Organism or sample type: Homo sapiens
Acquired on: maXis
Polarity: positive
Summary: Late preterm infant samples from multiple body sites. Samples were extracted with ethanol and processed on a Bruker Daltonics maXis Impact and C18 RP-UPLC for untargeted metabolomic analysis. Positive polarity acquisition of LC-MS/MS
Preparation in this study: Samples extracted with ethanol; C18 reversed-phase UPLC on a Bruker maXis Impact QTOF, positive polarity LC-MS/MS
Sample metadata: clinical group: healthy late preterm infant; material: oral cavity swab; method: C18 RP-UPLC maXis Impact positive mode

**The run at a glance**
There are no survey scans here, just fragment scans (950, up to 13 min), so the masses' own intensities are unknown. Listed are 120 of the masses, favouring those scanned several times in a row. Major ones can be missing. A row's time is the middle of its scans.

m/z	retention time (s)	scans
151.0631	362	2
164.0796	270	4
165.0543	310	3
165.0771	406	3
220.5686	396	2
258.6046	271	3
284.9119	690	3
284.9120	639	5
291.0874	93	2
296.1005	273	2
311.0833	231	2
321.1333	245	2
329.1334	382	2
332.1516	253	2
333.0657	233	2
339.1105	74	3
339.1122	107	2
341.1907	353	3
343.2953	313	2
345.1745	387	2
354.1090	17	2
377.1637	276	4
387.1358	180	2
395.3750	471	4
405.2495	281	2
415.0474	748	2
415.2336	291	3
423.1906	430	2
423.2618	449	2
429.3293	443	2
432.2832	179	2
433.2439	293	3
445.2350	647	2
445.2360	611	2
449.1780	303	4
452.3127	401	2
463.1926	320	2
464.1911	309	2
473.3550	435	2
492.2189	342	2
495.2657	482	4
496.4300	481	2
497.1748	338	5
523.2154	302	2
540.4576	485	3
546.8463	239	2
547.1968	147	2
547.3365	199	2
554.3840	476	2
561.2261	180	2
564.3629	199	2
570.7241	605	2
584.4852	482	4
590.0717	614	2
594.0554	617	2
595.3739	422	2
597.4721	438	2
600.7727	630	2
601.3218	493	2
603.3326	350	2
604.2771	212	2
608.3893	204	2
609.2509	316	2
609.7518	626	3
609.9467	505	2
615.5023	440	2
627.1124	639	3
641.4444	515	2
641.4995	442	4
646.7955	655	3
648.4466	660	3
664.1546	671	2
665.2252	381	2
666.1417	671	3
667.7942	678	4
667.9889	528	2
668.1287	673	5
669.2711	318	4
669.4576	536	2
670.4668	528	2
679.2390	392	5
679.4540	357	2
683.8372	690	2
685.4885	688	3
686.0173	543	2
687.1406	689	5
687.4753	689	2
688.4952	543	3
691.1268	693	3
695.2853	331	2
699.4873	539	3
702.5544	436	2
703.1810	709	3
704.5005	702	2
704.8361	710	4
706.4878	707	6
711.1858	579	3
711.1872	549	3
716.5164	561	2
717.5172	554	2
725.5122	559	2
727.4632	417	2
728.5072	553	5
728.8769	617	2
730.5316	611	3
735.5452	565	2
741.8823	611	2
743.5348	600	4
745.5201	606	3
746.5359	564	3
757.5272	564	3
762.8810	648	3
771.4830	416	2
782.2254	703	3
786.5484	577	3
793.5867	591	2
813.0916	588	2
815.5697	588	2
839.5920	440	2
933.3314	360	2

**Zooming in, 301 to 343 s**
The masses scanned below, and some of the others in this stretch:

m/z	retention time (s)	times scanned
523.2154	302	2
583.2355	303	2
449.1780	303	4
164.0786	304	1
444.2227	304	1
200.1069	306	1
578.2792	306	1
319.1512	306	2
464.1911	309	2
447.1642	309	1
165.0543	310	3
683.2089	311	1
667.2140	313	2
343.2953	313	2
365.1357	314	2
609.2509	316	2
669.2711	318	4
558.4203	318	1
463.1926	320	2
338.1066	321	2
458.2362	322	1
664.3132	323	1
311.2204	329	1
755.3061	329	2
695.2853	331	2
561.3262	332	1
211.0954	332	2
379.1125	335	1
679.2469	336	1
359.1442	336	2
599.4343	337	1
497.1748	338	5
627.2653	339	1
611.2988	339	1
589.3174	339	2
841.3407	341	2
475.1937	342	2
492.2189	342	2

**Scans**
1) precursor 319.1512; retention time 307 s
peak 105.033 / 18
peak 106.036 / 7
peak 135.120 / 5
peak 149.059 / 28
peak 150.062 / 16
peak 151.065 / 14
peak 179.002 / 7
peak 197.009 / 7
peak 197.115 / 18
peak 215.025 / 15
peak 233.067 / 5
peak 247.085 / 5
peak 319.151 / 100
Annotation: Ion C16H24NaO5+, likely [M+Na]+ of C16H24O5; structure open.

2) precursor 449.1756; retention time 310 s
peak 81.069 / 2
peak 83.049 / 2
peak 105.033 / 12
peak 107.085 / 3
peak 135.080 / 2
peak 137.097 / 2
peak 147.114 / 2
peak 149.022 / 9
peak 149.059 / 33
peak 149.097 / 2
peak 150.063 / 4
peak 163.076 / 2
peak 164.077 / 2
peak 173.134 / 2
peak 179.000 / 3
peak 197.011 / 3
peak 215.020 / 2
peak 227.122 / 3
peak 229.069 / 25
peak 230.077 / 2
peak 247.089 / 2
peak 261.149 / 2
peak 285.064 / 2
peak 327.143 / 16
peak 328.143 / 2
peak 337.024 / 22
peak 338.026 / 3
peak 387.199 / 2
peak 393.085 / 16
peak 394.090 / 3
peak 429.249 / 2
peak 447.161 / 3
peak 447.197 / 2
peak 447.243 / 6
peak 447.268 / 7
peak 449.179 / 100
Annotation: Tentative composition C21H30NaO9+. This scan alone may not settle the call.
Fragment ions: 83.049 C5H7O+; 137.097 C9H13O+; 149.097 C10H13O+; 163.076 C10H11O2+; 173.134 C13H17+; 197.011 C8H5O6+; 285.064 C12H13O8+ loss of C9H17NaO; 449.179 C21H30NaO9+ precursor

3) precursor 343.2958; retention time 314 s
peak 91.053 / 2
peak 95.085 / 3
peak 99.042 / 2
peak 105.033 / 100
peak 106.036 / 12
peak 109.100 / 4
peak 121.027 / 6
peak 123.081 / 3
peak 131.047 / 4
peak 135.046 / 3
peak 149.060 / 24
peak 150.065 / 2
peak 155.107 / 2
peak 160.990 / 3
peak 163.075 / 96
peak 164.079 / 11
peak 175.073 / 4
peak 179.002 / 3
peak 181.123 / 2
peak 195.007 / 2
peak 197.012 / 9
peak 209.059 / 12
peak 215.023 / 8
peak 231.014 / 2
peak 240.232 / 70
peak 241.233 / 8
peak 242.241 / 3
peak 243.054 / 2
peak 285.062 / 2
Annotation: Ion formula C19H39N2O3+; adduct and structure open. Class: Carboxylic acids and derivatives. This scan alone may not settle the call.
Fragment ions: 105.033 C7H5O+; 121.027 C7H5O2+; 149.060 C9H9O2+; 163.075 C10H11O2+; 240.232 C15H30NO+ loss of C4H9NO2

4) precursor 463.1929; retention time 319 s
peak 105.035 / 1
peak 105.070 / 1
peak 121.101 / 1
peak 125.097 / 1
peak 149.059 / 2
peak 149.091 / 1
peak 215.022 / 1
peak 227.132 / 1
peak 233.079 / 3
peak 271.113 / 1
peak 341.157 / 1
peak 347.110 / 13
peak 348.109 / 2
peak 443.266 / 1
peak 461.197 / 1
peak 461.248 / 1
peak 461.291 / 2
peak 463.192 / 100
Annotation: Ion C22H32NaO9+, likely [M+Na]+ of C22H32O9; structure open.
Fragment ions: 105.035 C7H5O+; 105.070 C8H9+; 121.101 C9H13+; 125.097 C8H13O+; 215.022 C8H7O7+; 233.079 C11H14NaO4+; 271.113 C11H20NaO6+ loss of C11H12O3; 347.110 C16H20NaO7+ loss of C6H12O2; 463.192 C22H32NaO9+ precursor

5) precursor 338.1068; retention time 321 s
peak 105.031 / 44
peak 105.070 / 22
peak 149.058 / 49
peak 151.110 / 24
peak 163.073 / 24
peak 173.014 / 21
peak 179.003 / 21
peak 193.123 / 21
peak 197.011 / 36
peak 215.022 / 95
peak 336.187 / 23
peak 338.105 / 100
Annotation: Tentative composition C18H18NaO5+. What was isolated is the M+1 isotope of that ion.

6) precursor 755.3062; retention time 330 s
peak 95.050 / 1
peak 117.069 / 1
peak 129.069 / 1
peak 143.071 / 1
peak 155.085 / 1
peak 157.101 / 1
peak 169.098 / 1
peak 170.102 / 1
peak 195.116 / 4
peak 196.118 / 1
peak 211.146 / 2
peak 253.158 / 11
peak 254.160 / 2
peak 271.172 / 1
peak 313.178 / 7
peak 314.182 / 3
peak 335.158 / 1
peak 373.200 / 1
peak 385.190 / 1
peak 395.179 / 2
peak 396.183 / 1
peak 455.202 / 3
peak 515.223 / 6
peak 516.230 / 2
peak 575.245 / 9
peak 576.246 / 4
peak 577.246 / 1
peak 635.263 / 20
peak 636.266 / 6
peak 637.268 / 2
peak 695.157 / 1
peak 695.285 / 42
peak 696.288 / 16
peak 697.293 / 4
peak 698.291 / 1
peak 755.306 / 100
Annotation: Tentative composition C34H52NaO17+.
Fragment ions: 455.202 C24H32NaO7+; 515.223 C26H36NaO9+; 575.245 C28H40NaO11+ loss of C6H12O6; 695.285 C32H48NaO15+ loss of C2H4O2; 755.306 C34H52NaO17+ precursor

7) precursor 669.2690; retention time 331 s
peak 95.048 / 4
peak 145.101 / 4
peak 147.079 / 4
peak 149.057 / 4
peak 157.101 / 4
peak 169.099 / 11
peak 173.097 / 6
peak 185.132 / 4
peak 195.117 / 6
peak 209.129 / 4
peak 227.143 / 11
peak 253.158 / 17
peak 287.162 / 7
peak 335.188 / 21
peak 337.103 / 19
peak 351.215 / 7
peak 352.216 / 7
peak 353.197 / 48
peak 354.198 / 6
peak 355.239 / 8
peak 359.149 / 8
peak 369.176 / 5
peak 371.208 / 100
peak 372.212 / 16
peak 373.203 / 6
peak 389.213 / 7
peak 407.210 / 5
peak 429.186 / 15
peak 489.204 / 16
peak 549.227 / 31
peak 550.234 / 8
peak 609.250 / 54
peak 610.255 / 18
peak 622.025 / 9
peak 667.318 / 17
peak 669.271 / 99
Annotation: Tentative composition C30H46NaO15+. This scan alone may not settle the call.
Fragment ions: 173.097 C12H13O+; 335.188 C19H27O5+; 369.176 C15H29O10+; 389.213 C17H34NaO8+; 429.186 C22H30NaO7+; 489.204 C22H33O12+ loss of C8H13NaO3; 549.227 C26H38NaO11+ loss of C4H8O4; 609.250 C28H42NaO13+ loss of C2H4O2; 669.271 C30H46NaO15+ precursor

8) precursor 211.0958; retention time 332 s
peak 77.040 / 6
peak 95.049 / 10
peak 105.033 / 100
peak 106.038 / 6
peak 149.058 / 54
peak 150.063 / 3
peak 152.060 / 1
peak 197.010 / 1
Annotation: Likely 2-(2-Hydroxyethoxy)ethyl benzoate, O=C(OCCOCCO)c1ccccc1 (C11H14O4, [M+H]+). Class: Benzene and substituted derivatives.
Chance of each structure for C11H14O4 [M+H]+: 2-(2-Hydroxyethoxy)ethyl benzoate, O=C(OCCOCCO)c1ccccc1, p=0.75; not listed, p=0.25
Fragment ions: 77.040 C6H5+ phenyl; 95.049 C6H7O+ loss of C5H8O3; 105.033 C7H5O+ benzoyl

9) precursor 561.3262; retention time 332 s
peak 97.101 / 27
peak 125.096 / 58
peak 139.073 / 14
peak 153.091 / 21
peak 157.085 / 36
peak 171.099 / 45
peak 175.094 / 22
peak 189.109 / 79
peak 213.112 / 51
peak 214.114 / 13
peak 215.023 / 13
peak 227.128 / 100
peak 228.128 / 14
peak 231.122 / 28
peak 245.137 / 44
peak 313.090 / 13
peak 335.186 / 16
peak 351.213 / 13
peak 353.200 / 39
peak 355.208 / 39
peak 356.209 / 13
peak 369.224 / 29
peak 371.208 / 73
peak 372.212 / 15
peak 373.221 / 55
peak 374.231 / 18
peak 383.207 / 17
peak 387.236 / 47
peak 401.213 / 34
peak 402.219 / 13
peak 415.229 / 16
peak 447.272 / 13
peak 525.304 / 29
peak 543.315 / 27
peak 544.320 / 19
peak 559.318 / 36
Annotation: Tentative composition C28H49O11+.
Fragment ions: 97.101 C7H13+; 125.096 C8H13O+; 153.091 C9H13O2+; 157.085 C8H13O3+; 213.112 C11H17O4+; 227.128 C12H19O4+; 231.122 C11H19O5+; 245.137 C12H21O5+; 353.200 C19H29O6+; 369.224 C20H33O6+ loss of C8H16O5; 371.208 C19H31O7+ loss of C9H18O4; 373.221 C19H33O7+ loss of C9H16O4; 383.207 C20H31O7+ loss of C8H18O4; 387.236 C20H35O7+ loss of C8H14O4; 447.272 C26H39O6+; 525.304 C28H45O9+ loss of 2 H2O; 543.315 C28H47O10+ loss of H2O

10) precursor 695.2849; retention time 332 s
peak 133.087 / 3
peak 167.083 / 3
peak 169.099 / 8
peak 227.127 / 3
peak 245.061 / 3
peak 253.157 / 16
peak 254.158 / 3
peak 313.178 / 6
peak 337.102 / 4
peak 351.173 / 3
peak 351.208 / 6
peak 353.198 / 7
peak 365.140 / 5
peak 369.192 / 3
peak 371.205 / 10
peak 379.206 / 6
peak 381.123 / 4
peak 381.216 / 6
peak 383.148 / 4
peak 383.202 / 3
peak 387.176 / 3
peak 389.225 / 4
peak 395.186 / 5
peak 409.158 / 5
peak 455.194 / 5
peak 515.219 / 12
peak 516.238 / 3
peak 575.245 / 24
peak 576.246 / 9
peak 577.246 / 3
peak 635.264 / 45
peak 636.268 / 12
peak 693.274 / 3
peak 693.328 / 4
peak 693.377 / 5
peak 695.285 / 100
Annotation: Tentative composition C32H48NaO15+.
Fragment ions: 133.087 C6H13O3+; 383.148 C20H24NaO6+; 383.202 C18H32NaO7+; 387.176 C20H28NaO6+; 409.158 C13H29O14+; 515.219 C24H35O12+ loss of C8H13NaO3; 635.264 C30H44NaO13+ loss of C2H4O2; 695.285 C32H48NaO15+ precursor

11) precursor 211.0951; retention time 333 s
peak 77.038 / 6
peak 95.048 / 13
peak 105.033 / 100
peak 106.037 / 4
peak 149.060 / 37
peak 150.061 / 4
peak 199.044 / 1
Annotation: Likely 2-(2-Hydroxyethoxy)ethyl benzoate, O=C(OCCOCCO)c1ccccc1 (C11H14O4, [M+H]+). Class: Benzene and substituted derivatives.
Chance of each structure for C11H14O4 [M+H]+: 2-(2-Hydroxyethoxy)ethyl benzoate, O=C(OCCOCCO)c1ccccc1, p=0.75; not listed, p=0.25
Fragment ions: 77.038 C6H5+ phenyl; 95.048 C6H7O+ loss of C5H8O3; 105.033 C7H5O+ benzoyl; 149.060 C9H9O2+ loss of C2H6O2

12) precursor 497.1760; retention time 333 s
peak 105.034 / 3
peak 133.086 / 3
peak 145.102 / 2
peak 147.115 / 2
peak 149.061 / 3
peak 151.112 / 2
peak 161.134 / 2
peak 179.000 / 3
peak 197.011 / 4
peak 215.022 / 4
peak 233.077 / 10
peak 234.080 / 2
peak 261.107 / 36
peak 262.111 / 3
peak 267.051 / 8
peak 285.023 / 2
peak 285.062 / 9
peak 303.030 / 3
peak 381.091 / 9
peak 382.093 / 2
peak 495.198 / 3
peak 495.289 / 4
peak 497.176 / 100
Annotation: Tentative composition C25H30NaO9+. This scan alone may not settle the call.

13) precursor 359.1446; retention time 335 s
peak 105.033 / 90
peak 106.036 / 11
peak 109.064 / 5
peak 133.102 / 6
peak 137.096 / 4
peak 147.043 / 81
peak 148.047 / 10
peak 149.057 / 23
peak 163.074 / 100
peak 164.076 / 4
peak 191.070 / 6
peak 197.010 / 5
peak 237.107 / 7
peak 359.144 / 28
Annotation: Formula candidates: C15H23N2O8+, score 0.10.

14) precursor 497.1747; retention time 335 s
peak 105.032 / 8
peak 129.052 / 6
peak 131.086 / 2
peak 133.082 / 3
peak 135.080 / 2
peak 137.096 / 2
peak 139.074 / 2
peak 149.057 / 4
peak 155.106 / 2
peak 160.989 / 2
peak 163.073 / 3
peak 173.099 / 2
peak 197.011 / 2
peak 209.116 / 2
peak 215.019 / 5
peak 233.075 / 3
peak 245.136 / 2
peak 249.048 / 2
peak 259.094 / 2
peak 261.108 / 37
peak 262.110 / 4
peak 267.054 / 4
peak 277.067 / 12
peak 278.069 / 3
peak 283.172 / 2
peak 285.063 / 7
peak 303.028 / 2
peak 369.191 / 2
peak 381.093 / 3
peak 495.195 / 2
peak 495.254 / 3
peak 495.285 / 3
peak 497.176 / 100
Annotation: Ion C25H30NaO9+, likely [M+Na]+ of C25H30O9; structure open. Class: Benzene and substituted derivatives. This scan alone may not settle the call.
Fragment ions: 129.052 C4H10NaO3+; 131.086 C10H11+; 139.074 C6H12NaO2+; 149.057 C7H10NaO2+; 163.073 C8H12NaO2+; 197.011 C8H5O6+; 259.094 C13H16NaO4+; 267.054 C12H11O7+; 277.067 C12H14NaO6+; 283.172 C19H23O2+; 285.063 C12H13O8+; 381.093 C19H18NaO7+ loss of C6H12O2; 497.176 C25H30NaO9+ precursor

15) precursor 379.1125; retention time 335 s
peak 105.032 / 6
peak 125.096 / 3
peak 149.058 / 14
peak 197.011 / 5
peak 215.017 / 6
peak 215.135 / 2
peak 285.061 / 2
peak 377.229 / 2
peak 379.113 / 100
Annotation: Tentative composition C20H20NaO6+. This scan alone may not settle the call.
Fragment ions: 125.096 C8H13O+; 149.058 C7H10NaO2+; 197.011 C8H5O6+ loss of C12H15Na; 379.113 C20H20NaO6+ precursor

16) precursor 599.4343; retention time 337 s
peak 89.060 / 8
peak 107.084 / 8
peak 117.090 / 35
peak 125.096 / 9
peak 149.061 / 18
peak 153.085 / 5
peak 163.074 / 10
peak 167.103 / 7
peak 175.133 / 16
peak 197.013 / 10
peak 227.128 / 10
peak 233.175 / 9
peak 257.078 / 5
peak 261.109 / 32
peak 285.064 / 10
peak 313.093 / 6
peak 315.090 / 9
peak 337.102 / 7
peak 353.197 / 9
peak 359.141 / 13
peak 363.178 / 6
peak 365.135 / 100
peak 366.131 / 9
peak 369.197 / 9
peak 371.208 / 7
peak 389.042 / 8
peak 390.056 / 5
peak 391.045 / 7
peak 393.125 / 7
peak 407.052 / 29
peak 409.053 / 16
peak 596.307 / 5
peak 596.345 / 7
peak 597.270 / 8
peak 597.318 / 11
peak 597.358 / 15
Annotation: Tentative composition C30H63O11+. This scan alone may not settle the call. Much of the strong signal is not assigned to this ion.

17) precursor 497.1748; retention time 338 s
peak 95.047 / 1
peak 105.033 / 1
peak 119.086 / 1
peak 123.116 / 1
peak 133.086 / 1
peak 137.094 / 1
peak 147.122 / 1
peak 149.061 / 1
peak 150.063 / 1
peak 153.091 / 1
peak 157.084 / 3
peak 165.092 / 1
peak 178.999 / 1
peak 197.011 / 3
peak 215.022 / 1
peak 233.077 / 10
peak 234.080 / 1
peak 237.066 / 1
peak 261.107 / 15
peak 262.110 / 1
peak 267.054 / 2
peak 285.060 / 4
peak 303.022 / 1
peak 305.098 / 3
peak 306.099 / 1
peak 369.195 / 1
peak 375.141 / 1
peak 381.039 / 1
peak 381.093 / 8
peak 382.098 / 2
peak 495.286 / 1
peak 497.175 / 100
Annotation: Ion C25H30NaO9+, likely [M+Na]+ of C25H30O9; structure open. Class: Benzene and substituted derivatives.
Fragment ions: 119.086 C9H11+; 133.086 C6H13O3+; 137.094 C7H14NaO+; 149.061 C9H9O2+; 157.084 C6H14NaO3+; 165.092 C10H13O2+; 197.011 C8H5O6+; 233.077 C11H14NaO4+; 267.054 C12H11O7+; 305.098 C14H18NaO6+ loss of C11H12O3; 381.093 C19H18NaO7+ loss of C6H12O2; 497.175 C25H30NaO9+ precursor

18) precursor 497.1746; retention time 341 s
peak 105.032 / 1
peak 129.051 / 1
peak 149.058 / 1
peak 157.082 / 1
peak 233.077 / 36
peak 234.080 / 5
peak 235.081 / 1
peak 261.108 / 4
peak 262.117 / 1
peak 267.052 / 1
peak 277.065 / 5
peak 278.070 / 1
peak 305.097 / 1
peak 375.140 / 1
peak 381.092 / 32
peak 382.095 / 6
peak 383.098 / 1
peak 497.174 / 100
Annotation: Ion formula C25H30NaO9+; adduct and structure open. This scan alone may not settle the call.

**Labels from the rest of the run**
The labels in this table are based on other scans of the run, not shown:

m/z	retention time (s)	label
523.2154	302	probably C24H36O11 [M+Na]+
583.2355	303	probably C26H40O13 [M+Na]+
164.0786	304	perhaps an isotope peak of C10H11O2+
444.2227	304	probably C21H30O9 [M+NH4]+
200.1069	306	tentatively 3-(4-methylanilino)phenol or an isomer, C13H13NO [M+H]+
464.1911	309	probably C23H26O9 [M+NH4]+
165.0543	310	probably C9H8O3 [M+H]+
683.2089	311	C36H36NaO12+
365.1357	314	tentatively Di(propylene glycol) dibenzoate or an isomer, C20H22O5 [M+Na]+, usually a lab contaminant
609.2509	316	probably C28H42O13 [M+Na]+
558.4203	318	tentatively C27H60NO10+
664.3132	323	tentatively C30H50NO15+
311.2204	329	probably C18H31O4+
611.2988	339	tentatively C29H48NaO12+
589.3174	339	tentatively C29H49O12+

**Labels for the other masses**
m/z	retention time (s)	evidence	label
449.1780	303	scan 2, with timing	probably [M+Na]+ of the molecule that gives 444.2227 (C21H30O9)
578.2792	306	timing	probably [M+NH4]+ of the molecule that gives 583.2355 (C26H40O13)
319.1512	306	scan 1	probably C16H24O5 [M+Na]+
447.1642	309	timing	probably [M+H]+ of the molecule that gives 464.1911 (C23H26O9)
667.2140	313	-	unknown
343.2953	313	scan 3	probably C19H39N2O3+
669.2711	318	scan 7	tentatively C30H46NaO15+
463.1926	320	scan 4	probably C22H32O9 [M+Na]+
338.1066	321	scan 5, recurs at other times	perhaps an isotope peak of C18H18NaO5+ (perhaps background, or a peak's tail)
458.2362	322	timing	probably [M+NH4]+ of the molecule that gives 463.1926 (C22H32O9)
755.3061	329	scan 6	tentatively C34H52NaO17+
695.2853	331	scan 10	tentatively C32H48NaO15+
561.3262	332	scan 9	tentatively C28H49O11+
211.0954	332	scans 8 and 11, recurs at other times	likely 2-(2-Hydroxyethoxy)ethyl benzoate, C11H14O4 [M+H]+, usually a lab contaminant (perhaps background, or a peak's tail)
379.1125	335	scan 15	tentatively C20H20NaO6+
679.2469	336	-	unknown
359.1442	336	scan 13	unknown
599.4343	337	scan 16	tentatively C30H63O11+ (the spectrum may be mixed)
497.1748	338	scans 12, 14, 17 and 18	probably C25H30O9 [M+Na]+
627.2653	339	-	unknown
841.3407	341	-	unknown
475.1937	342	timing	probably [M+H]+ of the molecule that gives 497.1748 (C25H30O9)
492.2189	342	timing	probably [M+NH4]+ of the molecule that gives 497.1748 (C25H30O9)

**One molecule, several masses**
- At 303 s, 2 masses probably come from one molecule, C26H40O13: 583.2355 [M+Na]+ and 578.2792 [M+NH4]+.
- At 304 s, 2 masses probably come from one molecule, C21H30O9: 444.2227 [M+NH4]+ and 449.1780 [M+Na]+.
- At 309 s, 2 masses probably come from one molecule, C23H26O9: 464.1911 [M+NH4]+ and 447.1642 [M+H]+.
- At 320 s, 2 masses probably come from one molecule, C22H32O9: 463.1926 [M+Na]+ and 458.2362 [M+NH4]+.
- At 338 s, 3 masses probably come from one molecule, C25H30O9: 497.1748 [M+Na]+, 475.1937 [M+H]+ and 492.2189 [M+NH4]+.